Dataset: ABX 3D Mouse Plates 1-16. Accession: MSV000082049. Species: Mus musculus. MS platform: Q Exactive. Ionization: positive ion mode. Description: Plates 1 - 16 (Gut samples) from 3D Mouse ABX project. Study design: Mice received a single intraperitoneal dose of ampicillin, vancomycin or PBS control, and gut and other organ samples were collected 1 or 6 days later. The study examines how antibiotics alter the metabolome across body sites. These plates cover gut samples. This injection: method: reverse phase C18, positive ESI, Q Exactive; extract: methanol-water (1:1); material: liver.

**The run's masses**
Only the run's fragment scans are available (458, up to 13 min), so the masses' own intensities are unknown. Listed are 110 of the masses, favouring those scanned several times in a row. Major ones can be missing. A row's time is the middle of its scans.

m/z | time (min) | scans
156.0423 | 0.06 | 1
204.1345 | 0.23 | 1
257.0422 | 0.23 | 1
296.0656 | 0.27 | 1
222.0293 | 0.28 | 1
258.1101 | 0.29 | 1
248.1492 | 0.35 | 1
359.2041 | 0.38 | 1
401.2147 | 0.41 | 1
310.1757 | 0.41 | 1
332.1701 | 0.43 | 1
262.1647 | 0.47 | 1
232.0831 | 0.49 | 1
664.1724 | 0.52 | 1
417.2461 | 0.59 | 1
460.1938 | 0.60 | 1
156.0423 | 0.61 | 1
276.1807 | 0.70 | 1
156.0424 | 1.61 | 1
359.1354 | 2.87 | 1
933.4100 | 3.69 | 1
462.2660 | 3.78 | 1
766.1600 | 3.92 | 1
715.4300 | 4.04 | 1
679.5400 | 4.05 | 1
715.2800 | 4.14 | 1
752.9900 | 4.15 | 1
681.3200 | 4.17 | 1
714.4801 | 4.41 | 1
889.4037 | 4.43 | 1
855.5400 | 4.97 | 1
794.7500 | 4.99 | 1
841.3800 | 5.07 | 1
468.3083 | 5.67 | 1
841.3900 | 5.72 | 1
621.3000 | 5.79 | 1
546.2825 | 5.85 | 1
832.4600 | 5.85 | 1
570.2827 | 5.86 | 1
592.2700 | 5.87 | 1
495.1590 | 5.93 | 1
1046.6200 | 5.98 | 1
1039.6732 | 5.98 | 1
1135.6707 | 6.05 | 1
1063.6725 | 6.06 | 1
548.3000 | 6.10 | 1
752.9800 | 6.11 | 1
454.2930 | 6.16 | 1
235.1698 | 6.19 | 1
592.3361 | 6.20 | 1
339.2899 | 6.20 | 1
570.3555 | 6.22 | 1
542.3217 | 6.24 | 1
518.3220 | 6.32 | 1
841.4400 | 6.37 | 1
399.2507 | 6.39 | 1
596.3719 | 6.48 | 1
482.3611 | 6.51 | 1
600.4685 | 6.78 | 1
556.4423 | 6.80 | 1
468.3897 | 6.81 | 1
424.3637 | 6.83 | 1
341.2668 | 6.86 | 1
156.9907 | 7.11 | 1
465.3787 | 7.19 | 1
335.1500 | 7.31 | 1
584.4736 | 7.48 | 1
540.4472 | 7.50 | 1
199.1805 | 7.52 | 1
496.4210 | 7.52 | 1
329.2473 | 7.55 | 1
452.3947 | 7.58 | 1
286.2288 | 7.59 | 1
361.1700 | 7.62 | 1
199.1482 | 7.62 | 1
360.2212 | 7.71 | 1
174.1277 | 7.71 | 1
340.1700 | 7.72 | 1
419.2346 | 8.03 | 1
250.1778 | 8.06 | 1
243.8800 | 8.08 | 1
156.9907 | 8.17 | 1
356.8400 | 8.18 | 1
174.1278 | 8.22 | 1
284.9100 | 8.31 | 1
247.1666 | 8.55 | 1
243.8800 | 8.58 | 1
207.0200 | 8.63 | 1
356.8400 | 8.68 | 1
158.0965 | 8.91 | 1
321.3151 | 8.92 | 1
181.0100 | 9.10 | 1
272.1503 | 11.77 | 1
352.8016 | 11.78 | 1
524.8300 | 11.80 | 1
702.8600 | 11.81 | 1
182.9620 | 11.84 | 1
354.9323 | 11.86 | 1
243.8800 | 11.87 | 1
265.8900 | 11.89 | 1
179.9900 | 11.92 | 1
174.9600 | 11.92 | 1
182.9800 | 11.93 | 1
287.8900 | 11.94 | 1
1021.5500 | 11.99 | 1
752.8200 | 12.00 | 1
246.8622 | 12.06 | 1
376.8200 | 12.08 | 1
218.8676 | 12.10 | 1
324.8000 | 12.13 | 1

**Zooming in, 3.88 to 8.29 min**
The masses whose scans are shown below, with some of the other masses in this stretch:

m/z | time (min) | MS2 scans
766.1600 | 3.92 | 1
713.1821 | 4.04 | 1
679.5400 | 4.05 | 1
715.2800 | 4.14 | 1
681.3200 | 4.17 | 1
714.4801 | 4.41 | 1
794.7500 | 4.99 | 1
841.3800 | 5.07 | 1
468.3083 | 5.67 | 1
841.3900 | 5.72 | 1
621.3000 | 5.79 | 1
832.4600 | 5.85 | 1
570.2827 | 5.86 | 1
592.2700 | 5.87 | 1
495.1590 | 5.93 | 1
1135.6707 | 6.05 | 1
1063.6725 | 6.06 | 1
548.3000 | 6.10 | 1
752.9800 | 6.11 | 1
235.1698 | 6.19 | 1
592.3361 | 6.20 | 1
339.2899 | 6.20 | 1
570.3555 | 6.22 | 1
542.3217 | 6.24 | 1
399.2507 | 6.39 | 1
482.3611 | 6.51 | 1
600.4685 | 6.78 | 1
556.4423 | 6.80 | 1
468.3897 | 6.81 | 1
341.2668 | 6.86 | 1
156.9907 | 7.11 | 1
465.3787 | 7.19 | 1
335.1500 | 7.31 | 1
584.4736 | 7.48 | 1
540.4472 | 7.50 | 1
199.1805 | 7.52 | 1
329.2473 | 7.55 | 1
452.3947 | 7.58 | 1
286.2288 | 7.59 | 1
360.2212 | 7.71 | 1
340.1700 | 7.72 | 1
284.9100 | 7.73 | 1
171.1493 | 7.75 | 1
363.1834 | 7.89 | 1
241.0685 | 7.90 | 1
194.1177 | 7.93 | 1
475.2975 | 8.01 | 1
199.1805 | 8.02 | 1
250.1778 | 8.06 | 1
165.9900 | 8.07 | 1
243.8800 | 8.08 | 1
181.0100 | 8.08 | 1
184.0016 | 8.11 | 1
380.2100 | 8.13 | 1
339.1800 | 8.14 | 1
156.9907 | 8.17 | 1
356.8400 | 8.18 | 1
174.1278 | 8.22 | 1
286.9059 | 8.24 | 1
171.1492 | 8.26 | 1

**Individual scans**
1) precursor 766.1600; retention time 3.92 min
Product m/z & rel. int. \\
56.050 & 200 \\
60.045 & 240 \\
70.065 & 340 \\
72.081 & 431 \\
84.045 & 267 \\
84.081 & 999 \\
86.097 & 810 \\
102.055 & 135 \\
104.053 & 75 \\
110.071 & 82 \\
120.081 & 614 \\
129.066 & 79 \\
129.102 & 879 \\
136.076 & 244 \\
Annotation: Low-mass fragments fit 136.076 C8H10NO+, 129.102 C6H13N2O+, 129.066 C5H9N2O2+, 120.081 C8H10N+, 110.071 C5H8N3+, 102.055 C4H8NO2+, 86.097 C5H12N+, 84.081 C5H10N+, 84.045 C4H6NO+, 72.081 C4H10N+, 70.065 C4H8N+, 60.045 C2H6NO+, 56.050 C3H6N+. Possible markers: 136.076 (tyrosine immonium), 120.081 (phenylalanine immonium), 86.097 (leucine or isoleucine immonium). No confident formula. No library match.

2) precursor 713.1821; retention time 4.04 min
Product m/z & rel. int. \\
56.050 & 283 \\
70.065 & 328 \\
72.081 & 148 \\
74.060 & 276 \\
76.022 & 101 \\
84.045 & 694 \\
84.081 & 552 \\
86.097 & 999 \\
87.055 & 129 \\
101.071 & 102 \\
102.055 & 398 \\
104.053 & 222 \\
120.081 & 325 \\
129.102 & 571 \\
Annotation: Low-mass fragments fit 129.102 C6H13N2O+, 120.081 C8H10N+, 102.055 C4H8NO2+, 101.071 C4H9N2O+, 87.055 C3H7N2O+, 86.097 C5H12N+, 84.081 C5H10N+, 84.045 C4H6NO+, 74.060 C3H8NO+, 72.081 C4H10N+, 70.065 C4H8N+, 56.050 C3H6N+. Possible markers: 120.081 (phenylalanine immonium), 86.097 (leucine or isoleucine immonium), 84.081 (lysine or pipecolate immonium). No confident formula. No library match.

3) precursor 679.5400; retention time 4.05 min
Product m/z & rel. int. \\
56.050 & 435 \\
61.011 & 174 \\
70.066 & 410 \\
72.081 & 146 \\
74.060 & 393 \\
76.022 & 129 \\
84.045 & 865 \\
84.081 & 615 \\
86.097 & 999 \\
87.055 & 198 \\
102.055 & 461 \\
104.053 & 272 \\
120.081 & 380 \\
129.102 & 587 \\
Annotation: Low-mass fragments fit 129.102 C6H13N2O+, 120.081 C8H10N+, 102.055 C4H8NO2+, 87.055 C3H7N2O+, 86.097 C5H12N+, 84.081 C5H10N+, 84.045 C4H6NO+, 74.060 C3H8NO+, 72.081 C4H10N+, 70.066 C4H8N+, 56.050 C3H6N+. Possible markers: 120.081 (phenylalanine immonium), 86.097 (leucine or isoleucine immonium), 84.081 (lysine or pipecolate immonium). No confident formula. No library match.

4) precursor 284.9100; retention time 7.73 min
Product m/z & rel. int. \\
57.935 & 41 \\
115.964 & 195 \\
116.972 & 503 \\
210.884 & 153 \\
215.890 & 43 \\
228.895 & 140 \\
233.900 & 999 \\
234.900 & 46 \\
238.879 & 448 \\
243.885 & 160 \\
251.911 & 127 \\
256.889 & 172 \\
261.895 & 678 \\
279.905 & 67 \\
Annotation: Reads as inorganic or metal-containing ion.

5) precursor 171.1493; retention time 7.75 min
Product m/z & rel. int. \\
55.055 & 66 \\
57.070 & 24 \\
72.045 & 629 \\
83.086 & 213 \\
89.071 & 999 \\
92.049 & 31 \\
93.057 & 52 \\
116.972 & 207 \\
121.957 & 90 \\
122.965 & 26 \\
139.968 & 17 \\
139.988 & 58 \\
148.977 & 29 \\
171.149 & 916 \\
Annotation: [M+H]+ of C9H18N2O; best candidate, uncertain: 3-Cyclohexyl-1,1-dimethylurea, CN(C)C(=O)NC1CCCCC1.
Candidates for C9H18N2O [M+H]+, with the chance of each:
3-Cyclohexyl-1,1-dimethylurea, CN(C)C(=O)NC1CCCCC1 (0.58)
something else (0.42)
Fragment ions:
m/z 55.055 C4H7+
m/z 72.045 C3H6NO+
m/z 83.086 C6H11+
m/z 89.071 C3H9N2O+
m/z 171.149 precursor

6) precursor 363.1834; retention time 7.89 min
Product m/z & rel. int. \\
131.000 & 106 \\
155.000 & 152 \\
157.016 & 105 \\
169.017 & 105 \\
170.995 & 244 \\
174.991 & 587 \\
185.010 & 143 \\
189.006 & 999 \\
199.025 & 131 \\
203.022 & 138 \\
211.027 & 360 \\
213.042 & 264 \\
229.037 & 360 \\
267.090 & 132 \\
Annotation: Reads as metal adduct ion.

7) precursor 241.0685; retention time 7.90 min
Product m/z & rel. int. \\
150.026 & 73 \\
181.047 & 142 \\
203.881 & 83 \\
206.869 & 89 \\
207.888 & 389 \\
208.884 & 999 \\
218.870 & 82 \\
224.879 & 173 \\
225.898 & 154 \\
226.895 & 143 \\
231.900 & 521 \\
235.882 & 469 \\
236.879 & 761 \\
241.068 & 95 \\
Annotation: Reads as inorganic or metal-containing ion.

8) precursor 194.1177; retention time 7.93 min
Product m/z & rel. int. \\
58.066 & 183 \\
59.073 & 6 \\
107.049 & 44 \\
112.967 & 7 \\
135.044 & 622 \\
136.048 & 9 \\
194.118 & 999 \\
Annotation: [M]+ of C11H16NO2; best candidate, uncertain: (4-carboxyphenyl)methyl-trimethylazanium, C[N+](C)(C)Cc1ccc(C(=O)O)cc1.
Candidates for C11H16NO2 [M]+, with the chance of each:
(4-carboxyphenyl)methyl-trimethylazanium, C[N+](C)(C)Cc1ccc(C(=O)O)cc1 (0.58)
(3-carboxyphenyl)methyl-trimethylazanium, C[N+](C)(C)Cc1cccc(C(=O)O)c1 (0.06)
something else (0.36)
Fragment ions:
m/z 58.066 C3H8N+
m/z 107.049 C7H7O+
m/z 135.044 C8H7O2+
m/z 194.118 precursor

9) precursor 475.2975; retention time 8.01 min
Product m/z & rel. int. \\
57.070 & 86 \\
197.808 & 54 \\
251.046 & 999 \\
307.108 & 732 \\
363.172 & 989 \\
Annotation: [M+H]+ of C28H43O4P; best candidate, uncertain: bis(2,4-ditert-butylphenyl) hydrogen phosphate, CC(C)(C)c1ccc(OP(=O)(O)Oc2ccc(C(C)(C)C)cc2C(C)(C)C)c(C(C)(C)C)c1. Likely class: Organic phosphoric acids and derivatives.
Candidates for C28H43O4P [M+H]+, with the chance of each:
bis(2,4-ditert-butylphenyl) hydrogen phosphate, CC(C)(C)c1ccc(OP(=O)(O)Oc2ccc(C(C)(C)C)cc2C(C)(C)C)c(C(C)(C)C)c1 (0.58)
something else (0.42)
Fragment ions:
m/z 57.070 C4H9+
m/z 251.046 C12H12O4P+
m/z 307.108 C16H20O4P+
m/z 363.172 C20H28O4P+

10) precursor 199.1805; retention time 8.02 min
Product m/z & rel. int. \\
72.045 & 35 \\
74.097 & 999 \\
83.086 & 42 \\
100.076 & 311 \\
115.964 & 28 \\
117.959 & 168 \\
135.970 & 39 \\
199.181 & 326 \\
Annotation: Ion C11H23N2O+, likely [M+H]+ of C11H22N2O; structure open. Likely class: Organic carbonic acids and derivatives.
Candidates for C11H22N2O [M+H]+, with the chance of each:
3-cyclohexyl-1,1-diethylurea, CCN(CC)C(=O)NC1CCCCC1 (0.49)
something else (0.51)
Fragment ions:
m/z 74.097 C4H12N+
m/z 83.086 C6H11+
m/z 100.076 C5H10NO+
m/z 199.181 precursor

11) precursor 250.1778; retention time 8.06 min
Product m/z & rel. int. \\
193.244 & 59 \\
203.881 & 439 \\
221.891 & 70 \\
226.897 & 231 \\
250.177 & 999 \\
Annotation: Ion formula C13H25NNaO2+; adduct and structure open. This ion alone may not settle the call.

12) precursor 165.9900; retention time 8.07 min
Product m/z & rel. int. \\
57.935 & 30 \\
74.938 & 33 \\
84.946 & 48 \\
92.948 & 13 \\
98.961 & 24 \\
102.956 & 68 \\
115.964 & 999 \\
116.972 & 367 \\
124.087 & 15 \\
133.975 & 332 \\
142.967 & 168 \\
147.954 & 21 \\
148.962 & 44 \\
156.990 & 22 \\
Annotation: Reads as inorganic or metal-containing ion.

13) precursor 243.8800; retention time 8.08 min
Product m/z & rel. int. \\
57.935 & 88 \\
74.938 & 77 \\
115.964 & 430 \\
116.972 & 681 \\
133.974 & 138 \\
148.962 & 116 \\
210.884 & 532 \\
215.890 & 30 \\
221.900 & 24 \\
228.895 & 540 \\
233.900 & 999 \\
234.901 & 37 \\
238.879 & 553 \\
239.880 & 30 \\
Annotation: Reads as inorganic or metal-containing ion.

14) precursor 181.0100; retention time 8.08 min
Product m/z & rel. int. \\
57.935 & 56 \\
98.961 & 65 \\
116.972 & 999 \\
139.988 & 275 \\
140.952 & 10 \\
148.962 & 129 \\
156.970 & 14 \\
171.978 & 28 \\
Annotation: Reads as inorganic or metal-containing ion.

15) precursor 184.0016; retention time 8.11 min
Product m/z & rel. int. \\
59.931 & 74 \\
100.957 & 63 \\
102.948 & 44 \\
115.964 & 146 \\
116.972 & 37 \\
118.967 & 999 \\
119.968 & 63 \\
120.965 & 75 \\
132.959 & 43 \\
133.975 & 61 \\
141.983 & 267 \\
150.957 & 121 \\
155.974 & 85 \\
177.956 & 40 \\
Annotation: Reads as inorganic or metal-containing ion.

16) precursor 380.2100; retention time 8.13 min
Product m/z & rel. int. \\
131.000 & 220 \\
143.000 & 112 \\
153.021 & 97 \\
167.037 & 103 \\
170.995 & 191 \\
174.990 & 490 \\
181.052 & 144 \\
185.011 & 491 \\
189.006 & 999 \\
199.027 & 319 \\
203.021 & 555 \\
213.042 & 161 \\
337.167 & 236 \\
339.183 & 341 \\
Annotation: Reads as metal adduct ion.

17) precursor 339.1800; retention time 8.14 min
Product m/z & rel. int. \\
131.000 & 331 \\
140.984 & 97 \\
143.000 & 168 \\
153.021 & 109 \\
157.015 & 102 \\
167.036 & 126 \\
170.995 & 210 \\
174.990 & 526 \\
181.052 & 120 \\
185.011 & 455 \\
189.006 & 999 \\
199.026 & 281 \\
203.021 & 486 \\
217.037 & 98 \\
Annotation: Reads as metal adduct ion.

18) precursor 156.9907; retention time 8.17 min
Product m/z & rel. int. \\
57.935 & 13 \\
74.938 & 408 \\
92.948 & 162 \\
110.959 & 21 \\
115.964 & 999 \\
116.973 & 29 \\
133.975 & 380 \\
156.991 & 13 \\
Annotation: Reads as inorganic or metal-containing ion.

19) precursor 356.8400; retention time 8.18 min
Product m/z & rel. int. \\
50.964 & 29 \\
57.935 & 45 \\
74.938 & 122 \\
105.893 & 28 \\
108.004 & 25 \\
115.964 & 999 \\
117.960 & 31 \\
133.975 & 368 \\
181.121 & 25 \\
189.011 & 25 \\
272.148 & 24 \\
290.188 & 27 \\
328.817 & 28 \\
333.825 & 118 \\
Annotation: Reads as inorganic or metal-containing ion.

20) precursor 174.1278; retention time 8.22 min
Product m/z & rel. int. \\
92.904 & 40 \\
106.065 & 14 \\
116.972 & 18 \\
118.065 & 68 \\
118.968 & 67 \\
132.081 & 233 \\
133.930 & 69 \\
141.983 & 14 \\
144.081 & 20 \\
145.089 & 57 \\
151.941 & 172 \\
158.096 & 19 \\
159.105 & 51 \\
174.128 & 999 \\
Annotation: [M+H]+ of C12H15N, probably 2,2,4-Trimethyl-1,2-dihydroquinoline, CC1=CC(C)(C)Nc2ccccc21. Likely class: Quinolines and derivatives.
Candidates for C12H15N [M+H]+, with the chance of each:
2,2,4-Trimethyl-1,2-dihydroquinoline, CC1=CC(C)(C)Nc2ccccc21 (0.80)
something else (0.20)
Fragment ions:
m/z 106.065 C7H8N+
m/z 118.065 C8H8N+
m/z 132.081 C9H10N+
m/z 144.081 C10H10N+
m/z 145.089 C10H11N+•
m/z 158.096 C11H12N+
m/z 159.105 C11H13N+•
m/z 174.128 precursor

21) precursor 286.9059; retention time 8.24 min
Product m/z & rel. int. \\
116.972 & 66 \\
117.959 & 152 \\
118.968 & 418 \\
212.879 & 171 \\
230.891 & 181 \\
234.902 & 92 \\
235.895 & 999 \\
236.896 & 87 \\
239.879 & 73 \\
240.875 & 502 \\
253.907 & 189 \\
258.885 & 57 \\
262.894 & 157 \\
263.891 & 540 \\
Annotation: Reads as inorganic or metal-containing ion.

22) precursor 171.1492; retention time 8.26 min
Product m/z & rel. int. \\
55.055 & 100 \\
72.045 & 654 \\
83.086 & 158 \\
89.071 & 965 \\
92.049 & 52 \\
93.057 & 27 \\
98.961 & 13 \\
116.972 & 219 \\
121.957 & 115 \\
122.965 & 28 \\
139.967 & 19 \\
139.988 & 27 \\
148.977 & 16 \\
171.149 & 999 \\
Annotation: [M+H]+ of C9H18N2O; best candidate, uncertain: 3-Cyclohexyl-1,1-dimethylurea, CN(C)C(=O)NC1CCCCC1.
Candidates for C9H18N2O [M+H]+, with the chance of each:
3-Cyclohexyl-1,1-dimethylurea, CN(C)C(=O)NC1CCCCC1 (0.58)
something else (0.42)
Fragment ions:
m/z 55.055 C4H7+
m/z 72.045 C3H6NO+
m/z 83.086 C6H11+
m/z 89.071 C3H9N2O+
m/z 92.049 C6H6N+
m/z 171.149 precursor

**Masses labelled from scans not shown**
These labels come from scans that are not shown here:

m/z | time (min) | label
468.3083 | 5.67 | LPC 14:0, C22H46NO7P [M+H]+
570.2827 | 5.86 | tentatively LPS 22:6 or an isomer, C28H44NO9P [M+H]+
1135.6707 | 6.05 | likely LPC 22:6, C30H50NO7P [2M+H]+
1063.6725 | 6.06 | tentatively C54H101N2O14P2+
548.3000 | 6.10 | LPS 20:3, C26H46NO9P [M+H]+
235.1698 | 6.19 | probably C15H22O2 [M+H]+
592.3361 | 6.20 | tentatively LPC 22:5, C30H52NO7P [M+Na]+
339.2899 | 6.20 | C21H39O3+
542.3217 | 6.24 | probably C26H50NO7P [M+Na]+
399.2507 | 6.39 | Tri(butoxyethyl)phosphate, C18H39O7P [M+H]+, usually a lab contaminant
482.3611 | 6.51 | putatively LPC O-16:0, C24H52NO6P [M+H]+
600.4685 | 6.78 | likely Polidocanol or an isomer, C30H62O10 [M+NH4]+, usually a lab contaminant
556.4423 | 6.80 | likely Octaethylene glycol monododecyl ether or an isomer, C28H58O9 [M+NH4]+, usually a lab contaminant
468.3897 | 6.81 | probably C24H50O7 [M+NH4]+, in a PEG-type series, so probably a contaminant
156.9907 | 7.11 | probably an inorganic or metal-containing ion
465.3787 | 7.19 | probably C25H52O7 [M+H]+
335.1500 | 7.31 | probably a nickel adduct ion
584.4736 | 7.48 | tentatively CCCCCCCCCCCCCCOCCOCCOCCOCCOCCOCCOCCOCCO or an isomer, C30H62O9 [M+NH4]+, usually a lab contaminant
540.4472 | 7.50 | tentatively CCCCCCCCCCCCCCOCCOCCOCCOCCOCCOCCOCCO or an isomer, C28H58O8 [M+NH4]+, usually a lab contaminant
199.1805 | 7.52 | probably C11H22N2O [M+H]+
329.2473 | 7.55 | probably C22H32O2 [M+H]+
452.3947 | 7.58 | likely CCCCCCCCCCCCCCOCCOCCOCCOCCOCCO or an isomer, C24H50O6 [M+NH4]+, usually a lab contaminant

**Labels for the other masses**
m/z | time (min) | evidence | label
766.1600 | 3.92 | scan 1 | unknown
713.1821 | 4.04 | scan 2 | unknown
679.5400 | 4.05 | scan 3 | unknown
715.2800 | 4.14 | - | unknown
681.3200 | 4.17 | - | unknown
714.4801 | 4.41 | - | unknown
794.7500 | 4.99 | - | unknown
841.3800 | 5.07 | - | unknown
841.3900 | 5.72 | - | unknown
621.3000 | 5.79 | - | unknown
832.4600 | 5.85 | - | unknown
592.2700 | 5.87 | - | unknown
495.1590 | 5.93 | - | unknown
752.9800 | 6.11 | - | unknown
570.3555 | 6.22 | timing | probably [M+H]+ of the molecule that gives 592.3361 (tentatively LPC 22:5)
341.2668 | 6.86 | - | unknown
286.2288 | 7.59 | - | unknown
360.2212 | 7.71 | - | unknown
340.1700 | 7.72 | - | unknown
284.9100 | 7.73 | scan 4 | probably an inorganic or metal-containing ion
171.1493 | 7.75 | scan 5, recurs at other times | tentatively 3-Cyclohexyl-1,1-dimethylurea, C9H18N2O [M+H]+ (perhaps background, or a peak's tail)
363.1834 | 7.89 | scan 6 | probably a metal adduct ion
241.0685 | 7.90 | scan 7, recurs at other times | probably an inorganic or metal-containing ion (perhaps background, or a peak's tail)
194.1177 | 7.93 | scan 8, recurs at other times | tentatively (4-carboxyphenyl)methyl-trimethylazanium, C11H16NO2 [M]+, usually a lab contaminant (perhaps background, or a peak's tail)
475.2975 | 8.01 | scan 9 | tentatively bis(2,4-ditert-butylphenyl) hydrogen phosphate, C28H43O4P [M+H]+, usually a lab contaminant
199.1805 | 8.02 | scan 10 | probably C11H22N2O [M+H]+
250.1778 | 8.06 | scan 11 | probably C13H25NNaO2+
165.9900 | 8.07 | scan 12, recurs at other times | probably an inorganic or metal-containing ion (perhaps background, or a peak's tail)
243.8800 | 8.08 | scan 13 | probably an inorganic or metal-containing ion
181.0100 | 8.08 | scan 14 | probably an inorganic or metal-containing ion
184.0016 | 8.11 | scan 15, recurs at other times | probably an inorganic or metal-containing ion (perhaps background, or a peak's tail)
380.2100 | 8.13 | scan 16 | probably a metal adduct ion
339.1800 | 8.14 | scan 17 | probably a metal adduct ion
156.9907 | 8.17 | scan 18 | probably an inorganic or metal-containing ion
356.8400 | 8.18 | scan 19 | probably an inorganic or metal-containing ion
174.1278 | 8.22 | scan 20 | likely 2,2,4-Trimethyl-1,2-dihydroquinoline, C12H15N [M+H]+, usually a lab contaminant
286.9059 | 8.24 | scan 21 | probably an inorganic or metal-containing ion
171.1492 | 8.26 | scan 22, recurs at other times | tentatively 3-Cyclohexyl-1,1-dimethylurea, C9H18N2O [M+H]+ (perhaps background, or a peak's tail)

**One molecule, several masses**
- At 6.20 min, 2 masses probably come from one molecule, tentatively LPC 22:5 (C30H52NO7P): 592.3361 [M+Na]+ and 570.3555 [M+H]+.